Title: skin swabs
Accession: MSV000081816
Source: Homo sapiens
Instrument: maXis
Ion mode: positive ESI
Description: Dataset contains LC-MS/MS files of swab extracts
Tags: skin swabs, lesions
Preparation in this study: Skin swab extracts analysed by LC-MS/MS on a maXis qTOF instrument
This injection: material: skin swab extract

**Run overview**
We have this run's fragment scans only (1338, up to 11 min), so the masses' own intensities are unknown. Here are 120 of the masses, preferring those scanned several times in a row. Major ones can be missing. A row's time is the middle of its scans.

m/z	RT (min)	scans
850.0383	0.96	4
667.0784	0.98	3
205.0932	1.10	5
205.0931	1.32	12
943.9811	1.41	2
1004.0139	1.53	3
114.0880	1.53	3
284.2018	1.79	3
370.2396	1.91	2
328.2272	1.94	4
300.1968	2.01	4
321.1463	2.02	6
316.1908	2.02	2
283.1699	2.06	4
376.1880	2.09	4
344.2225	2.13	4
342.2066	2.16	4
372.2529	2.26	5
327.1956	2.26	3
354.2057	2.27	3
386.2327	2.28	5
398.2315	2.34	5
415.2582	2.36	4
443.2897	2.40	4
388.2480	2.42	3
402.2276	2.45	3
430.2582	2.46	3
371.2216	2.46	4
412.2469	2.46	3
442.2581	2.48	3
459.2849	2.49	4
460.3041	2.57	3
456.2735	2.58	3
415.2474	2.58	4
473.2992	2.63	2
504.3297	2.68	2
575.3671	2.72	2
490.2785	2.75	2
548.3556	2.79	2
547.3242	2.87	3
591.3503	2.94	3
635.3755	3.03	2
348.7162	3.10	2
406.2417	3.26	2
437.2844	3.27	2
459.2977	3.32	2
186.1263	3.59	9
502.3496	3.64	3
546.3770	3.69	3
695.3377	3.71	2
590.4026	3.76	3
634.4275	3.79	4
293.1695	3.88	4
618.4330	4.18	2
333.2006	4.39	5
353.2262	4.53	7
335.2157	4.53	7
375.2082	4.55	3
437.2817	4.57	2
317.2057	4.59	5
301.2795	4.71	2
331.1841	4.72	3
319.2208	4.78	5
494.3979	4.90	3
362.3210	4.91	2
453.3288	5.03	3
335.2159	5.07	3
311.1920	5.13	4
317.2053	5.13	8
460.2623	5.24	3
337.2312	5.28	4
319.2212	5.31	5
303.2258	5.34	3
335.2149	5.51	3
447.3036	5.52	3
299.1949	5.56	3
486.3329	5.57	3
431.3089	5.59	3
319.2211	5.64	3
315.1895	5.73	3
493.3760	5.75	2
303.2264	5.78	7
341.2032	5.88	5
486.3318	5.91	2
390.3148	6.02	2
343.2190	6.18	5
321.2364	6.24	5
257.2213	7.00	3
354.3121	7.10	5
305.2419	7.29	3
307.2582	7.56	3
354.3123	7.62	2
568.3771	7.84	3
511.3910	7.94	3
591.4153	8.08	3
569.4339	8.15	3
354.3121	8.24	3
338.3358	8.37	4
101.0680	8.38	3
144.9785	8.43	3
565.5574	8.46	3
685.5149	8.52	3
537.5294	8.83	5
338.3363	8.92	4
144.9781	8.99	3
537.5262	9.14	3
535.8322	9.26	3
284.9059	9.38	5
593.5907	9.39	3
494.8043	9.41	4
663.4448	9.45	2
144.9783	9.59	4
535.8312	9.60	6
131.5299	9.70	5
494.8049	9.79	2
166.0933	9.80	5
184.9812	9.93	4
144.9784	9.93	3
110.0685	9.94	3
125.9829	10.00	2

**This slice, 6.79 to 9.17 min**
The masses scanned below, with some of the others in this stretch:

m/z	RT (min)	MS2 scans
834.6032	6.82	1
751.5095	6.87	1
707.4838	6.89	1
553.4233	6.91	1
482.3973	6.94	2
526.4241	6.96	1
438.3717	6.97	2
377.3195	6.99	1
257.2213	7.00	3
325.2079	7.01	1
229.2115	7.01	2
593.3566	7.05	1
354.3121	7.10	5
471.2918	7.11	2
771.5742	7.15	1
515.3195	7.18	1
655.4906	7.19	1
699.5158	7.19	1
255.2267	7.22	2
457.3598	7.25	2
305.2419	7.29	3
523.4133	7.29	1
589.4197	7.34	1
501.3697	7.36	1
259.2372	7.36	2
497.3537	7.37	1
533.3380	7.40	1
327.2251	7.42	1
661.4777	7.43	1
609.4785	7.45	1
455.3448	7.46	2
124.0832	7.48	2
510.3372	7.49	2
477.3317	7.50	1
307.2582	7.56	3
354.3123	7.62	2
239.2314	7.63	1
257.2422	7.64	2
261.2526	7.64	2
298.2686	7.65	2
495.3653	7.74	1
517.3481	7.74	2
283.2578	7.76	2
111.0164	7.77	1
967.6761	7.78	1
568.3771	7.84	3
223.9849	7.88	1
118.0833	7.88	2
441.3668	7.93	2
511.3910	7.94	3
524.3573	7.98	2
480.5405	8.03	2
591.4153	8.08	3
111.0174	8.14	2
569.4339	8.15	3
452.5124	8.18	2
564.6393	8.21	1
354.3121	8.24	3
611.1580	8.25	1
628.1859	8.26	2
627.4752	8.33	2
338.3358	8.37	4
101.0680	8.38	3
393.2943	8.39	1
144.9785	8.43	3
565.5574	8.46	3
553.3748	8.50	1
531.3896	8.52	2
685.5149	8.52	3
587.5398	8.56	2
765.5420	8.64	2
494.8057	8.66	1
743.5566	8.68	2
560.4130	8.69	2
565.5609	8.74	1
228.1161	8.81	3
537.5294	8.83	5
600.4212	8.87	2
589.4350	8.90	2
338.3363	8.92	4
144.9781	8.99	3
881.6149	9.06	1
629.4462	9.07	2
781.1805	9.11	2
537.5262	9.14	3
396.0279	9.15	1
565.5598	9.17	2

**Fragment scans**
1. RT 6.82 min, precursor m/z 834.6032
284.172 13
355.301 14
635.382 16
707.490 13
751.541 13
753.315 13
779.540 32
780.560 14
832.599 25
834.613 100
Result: Formula: undetermined. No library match.

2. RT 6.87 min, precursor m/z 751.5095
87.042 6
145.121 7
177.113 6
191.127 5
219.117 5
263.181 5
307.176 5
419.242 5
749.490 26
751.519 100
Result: Ion formula probably C37H76NaO13+. This ion alone may not settle the call.

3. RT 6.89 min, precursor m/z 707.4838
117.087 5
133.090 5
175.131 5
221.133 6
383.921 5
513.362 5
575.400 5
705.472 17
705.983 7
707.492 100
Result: Ion formula probably C35H72NaO12+. This ion alone may not settle the call.

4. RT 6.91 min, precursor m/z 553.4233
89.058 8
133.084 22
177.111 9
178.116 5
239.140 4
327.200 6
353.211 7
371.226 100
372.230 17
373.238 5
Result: Assigned ions: 371.226 C16H35O9+, 327.200 C14H31O8+, 239.140 C17H19O+, 177.111 C8H17O4+, 89.058 C4H9O2+. Ion formula probably C29H61O9+. (p = 0.69).
Candidates for C29H60O9 [M+H]+, with the chance of each:
- CCCCCCCCCCCC(C)OCCOCCOCCOCCOCCOCCOCCOCCO: 0.21
- something else: 0.79

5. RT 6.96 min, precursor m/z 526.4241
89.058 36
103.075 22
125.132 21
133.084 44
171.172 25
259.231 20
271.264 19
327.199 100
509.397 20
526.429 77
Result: Losses from the precursor: NH3 to 509.397. Ion formula probably C34H56NO3+. (p = 0.57)

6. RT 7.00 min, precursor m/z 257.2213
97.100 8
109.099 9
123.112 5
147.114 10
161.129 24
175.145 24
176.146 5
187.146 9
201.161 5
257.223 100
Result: Small ions: 97.100 C7H13+. Ranked ion formulas (unconfirmed): C14H29N2O2+ 0.26. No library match.

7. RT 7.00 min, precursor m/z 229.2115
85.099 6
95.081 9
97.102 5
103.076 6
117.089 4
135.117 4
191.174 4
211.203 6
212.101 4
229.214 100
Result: Small ions: 85.099 C6H13+. Formula: undetermined. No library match.

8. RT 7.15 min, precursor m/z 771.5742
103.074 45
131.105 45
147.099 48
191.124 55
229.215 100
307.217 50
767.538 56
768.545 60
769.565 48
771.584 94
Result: Formula: undetermined. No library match.

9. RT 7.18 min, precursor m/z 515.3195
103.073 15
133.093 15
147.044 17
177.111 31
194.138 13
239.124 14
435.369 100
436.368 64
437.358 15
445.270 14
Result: Ion formula probably C24H51O9S+. This scan alone may not settle the call. Much of the strong signal is not assigned to this ion.

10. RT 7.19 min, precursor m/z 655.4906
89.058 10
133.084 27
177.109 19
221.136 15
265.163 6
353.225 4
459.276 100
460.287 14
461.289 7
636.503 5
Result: Ion formula probably C34H71O11+. This scan alone may not settle the call. (p = 0.67).
Candidates for C34H70O11 [M+H]+, with the chance of each:
- CCCCCCCCCCCCCCOCCOCCOCCOCCOCCOCCOCCOCCOCCOCCO: 0.29
- something else: 0.71

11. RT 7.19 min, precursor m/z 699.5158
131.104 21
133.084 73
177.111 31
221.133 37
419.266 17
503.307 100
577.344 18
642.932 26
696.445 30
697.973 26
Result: Ion formula probably C36H75O12+. This ion alone may not settle the call. Much of the strong signal is not assigned to this ion.

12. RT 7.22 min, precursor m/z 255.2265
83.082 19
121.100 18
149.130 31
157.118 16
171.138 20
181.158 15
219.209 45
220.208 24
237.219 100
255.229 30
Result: Formula: undetermined. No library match.

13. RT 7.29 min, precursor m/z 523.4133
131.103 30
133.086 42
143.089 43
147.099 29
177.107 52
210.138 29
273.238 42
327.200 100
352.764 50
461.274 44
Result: Ion formula probably C28H59O8+. This scan alone may not settle the call. Much of the strong signal is not assigned to this ion.

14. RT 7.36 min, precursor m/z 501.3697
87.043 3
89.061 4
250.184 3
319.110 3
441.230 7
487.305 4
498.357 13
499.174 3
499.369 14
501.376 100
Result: Ion formula probably C26H54NaO7+. This ion alone may not settle the call.

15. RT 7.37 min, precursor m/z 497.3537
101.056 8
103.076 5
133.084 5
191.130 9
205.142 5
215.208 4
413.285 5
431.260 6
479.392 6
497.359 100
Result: Ion formula probably C30H50NaO4+. This ion alone may not settle the call.

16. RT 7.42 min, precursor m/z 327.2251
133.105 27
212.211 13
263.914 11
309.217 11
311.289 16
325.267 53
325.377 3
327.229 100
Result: Ion formula probably C20H32NaO2+. This ion alone may not settle the call.

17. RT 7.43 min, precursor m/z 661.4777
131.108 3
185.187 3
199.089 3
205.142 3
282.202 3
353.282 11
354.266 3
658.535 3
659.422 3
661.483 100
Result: Small ions: 131.108 C7H15O2+. Formula: undetermined. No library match.

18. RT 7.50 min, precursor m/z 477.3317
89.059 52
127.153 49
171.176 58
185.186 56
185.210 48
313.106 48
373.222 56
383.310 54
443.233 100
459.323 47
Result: Losses from the precursor: H2O to 459.323. Ion formula probably C30H46NaO3+. This ion alone may not settle the call. Much of the strong signal is not assigned to this ion.

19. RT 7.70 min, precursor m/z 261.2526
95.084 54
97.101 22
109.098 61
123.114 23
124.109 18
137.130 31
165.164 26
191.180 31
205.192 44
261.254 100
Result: Losses from the precursor: C4H8 to 205.192. Small ions: 97.101 C7H13+. Formula: undetermined. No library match.

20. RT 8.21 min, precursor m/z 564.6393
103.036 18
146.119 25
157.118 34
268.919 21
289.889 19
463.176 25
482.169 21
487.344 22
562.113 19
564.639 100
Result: Ion formula probably C39H82N+. This scan alone may not settle the call. Much of the strong signal is not assigned to this ion.

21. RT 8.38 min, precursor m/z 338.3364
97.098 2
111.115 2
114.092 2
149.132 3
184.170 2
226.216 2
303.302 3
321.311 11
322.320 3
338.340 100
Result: Losses from the precursor: NH3 to 321.311, H2O + NH3 to 303.302. Small ions: 111.115 C8H15+. Formula: undetermined. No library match.

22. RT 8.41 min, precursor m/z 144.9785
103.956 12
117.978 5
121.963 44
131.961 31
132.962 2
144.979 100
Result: Likely inorganic or metal-containing ion. (p = 0.80)

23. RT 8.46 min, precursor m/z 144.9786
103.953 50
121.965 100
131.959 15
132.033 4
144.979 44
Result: Likely inorganic or metal-containing ion. This scan alone may not settle the call. (p = 0.75)

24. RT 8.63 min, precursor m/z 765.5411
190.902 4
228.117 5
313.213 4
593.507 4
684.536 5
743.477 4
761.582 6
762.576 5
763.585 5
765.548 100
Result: Ion formula probably C42H79NaO8P+. This ion alone may not settle the call.

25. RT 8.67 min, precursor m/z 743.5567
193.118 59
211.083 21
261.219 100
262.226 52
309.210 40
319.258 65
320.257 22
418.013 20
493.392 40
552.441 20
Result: Ion formula probably C42H80O8P+. This ion alone may not settle the call.

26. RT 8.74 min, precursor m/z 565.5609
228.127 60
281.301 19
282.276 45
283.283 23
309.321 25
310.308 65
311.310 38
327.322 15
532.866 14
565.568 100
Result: Composition C36H73N2O2+; not identified further. This scan alone may not settle the call.

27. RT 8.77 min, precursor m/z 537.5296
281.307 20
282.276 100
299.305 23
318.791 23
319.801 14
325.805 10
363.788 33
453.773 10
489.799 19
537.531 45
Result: [M+H]+ of C34H68N2O2; a weak lead is N-[2-(hexadecanoylamino)ethyl]hexadecanamide, CCCCCCCCCCCCCCCC(=O)NCCNC(=O)CCCCCCCCCCCCCCC or something close to it. (p = 0.56) Class: Fatty Acyls. This scan alone may not settle the call.

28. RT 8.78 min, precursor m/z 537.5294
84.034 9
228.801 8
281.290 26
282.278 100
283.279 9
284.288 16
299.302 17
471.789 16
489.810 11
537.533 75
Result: [M+H]+ of C34H68N2O2; a weak lead is N-[2-(hexadecanoylamino)ethyl]hexadecanamide, CCCCCCCCCCCCCCCC(=O)NCCNC(=O)CCCCCCCCCCCCCCC or something close to it. (p = 0.61) Class: Fatty Acyls. This scan alone may not settle the call.

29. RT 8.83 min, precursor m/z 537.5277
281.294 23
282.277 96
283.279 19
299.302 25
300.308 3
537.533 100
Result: Peaks explained: 299.302 C18H39N2O+, 282.277 C18H36NO+, 281.294 C18H37N2+. [M+H]+ of C34H68N2O2; a weak lead is N-[2-(hexadecanoylamino)ethyl]hexadecanamide, CCCCCCCCCCCCCCCC(=O)NCCNC(=O)CCCCCCCCCCCCCCC or something close to it. (p = 0.64) Class: Fatty Acyls.

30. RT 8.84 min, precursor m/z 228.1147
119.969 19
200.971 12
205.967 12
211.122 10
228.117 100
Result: Ion formula probably C12H19ClNO+.

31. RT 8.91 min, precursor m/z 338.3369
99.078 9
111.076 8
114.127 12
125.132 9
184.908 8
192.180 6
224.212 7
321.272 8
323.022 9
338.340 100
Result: Small ions: 125.132 C9H17+, 114.127 C7H16N+. Formula: undetermined. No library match.

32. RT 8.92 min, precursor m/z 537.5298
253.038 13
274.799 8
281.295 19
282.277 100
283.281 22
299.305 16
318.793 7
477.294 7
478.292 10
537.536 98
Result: [M+H]+ of C34H68N2O2; a weak lead is N-[2-(hexadecanoylamino)ethyl]hexadecanamide, CCCCCCCCCCCCCCCC(=O)NCCNC(=O)CCCCCCCCCCCCCCC or something close to it. This scan alone may not settle the call. (p = 0.61)

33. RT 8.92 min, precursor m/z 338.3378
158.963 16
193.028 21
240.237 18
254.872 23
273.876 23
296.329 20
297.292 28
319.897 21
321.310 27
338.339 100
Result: Losses from the precursor: NH3 to 321.310, C2H2O to 296.329. Ion formula probably C22H44NO+. This scan alone may not settle the call.

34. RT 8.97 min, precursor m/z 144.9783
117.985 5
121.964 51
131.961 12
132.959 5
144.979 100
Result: Likely inorganic or metal-containing ion. This scan alone may not settle the call. (p = 0.78)

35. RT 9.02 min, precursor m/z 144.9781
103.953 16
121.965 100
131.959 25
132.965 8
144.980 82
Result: Likely inorganic or metal-containing ion. (p = 0.80)

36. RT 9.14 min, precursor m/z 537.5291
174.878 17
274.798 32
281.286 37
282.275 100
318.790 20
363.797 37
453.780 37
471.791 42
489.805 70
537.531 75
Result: Ion formula probably C34H69N2O2+. This scan alone may not settle the call. Much of the strong signal is not assigned to this ion.

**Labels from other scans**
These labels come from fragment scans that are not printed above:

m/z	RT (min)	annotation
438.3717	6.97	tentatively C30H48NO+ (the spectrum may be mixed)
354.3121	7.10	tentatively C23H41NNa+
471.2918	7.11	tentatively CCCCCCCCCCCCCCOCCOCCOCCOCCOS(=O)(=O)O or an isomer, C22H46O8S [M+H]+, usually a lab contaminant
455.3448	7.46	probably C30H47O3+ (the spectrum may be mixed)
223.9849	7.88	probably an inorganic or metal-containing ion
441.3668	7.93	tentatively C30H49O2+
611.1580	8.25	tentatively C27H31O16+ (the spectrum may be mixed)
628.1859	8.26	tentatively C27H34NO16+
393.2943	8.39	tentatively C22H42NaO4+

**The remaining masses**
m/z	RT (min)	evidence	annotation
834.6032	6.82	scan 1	unlabelled
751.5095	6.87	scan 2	tentatively C37H76NaO13+
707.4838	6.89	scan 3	tentatively C35H72NaO12+
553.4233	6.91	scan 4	tentatively C29H61O9+
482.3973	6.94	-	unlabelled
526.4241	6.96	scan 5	tentatively C34H56NO3+
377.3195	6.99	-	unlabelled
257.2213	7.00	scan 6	unlabelled
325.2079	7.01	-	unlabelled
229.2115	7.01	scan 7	unlabelled
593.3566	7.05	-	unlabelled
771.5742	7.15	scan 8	unlabelled
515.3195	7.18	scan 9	tentatively C24H51O9S+ (the spectrum may be mixed)
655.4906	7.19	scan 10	tentatively C34H71O11+
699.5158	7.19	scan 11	tentatively C36H75O12+ (the spectrum may be mixed)
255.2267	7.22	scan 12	unlabelled
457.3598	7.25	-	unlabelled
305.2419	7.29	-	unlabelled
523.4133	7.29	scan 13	tentatively C28H59O8+ (the spectrum may be mixed)
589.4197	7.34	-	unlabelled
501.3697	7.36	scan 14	tentatively C26H54NaO7+
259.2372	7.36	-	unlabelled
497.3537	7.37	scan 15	tentatively C30H50NaO4+
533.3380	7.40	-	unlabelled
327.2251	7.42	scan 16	tentatively C20H32NaO2+
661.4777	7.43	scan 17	unlabelled
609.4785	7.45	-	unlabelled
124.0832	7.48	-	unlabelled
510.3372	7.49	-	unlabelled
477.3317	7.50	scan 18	tentatively C30H46NaO3+ (the spectrum may be mixed)
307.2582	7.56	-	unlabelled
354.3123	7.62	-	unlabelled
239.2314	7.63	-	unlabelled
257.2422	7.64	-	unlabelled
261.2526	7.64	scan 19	unlabelled
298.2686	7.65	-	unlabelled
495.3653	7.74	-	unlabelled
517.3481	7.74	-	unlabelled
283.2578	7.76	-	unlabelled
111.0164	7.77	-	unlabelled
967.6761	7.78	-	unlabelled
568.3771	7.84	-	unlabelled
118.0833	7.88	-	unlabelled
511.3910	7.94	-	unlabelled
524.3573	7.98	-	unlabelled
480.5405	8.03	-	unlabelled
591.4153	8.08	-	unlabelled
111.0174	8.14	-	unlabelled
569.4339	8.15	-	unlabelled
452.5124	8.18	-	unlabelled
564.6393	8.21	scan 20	tentatively C39H82N+ (the spectrum may be mixed)
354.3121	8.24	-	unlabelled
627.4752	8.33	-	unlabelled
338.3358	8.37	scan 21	unlabelled
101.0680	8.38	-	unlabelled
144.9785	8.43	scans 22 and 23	probably an inorganic or metal-containing ion
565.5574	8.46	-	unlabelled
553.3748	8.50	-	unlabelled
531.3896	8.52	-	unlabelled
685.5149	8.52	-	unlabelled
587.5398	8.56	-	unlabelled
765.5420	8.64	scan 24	tentatively C42H79NaO8P+
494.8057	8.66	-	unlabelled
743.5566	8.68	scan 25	tentatively C42H80O8P+
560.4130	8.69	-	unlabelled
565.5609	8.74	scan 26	probably C36H73N2O2+
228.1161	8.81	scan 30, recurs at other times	tentatively C12H19ClNO+ (perhaps background, or a peak's tail)
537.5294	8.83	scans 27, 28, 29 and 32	tentatively N-[2-(hexadecanoylamino)ethyl]hexadecanamide or an isomer, C34H68N2O2 [M+H]+, usually a lab contaminant
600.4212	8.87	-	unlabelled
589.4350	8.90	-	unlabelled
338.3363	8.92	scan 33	tentatively C22H44NO+
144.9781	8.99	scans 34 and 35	probably an inorganic or metal-containing ion
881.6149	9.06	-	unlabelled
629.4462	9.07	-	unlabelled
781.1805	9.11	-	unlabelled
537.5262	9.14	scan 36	tentatively C34H69N2O2+ (the spectrum may be mixed)
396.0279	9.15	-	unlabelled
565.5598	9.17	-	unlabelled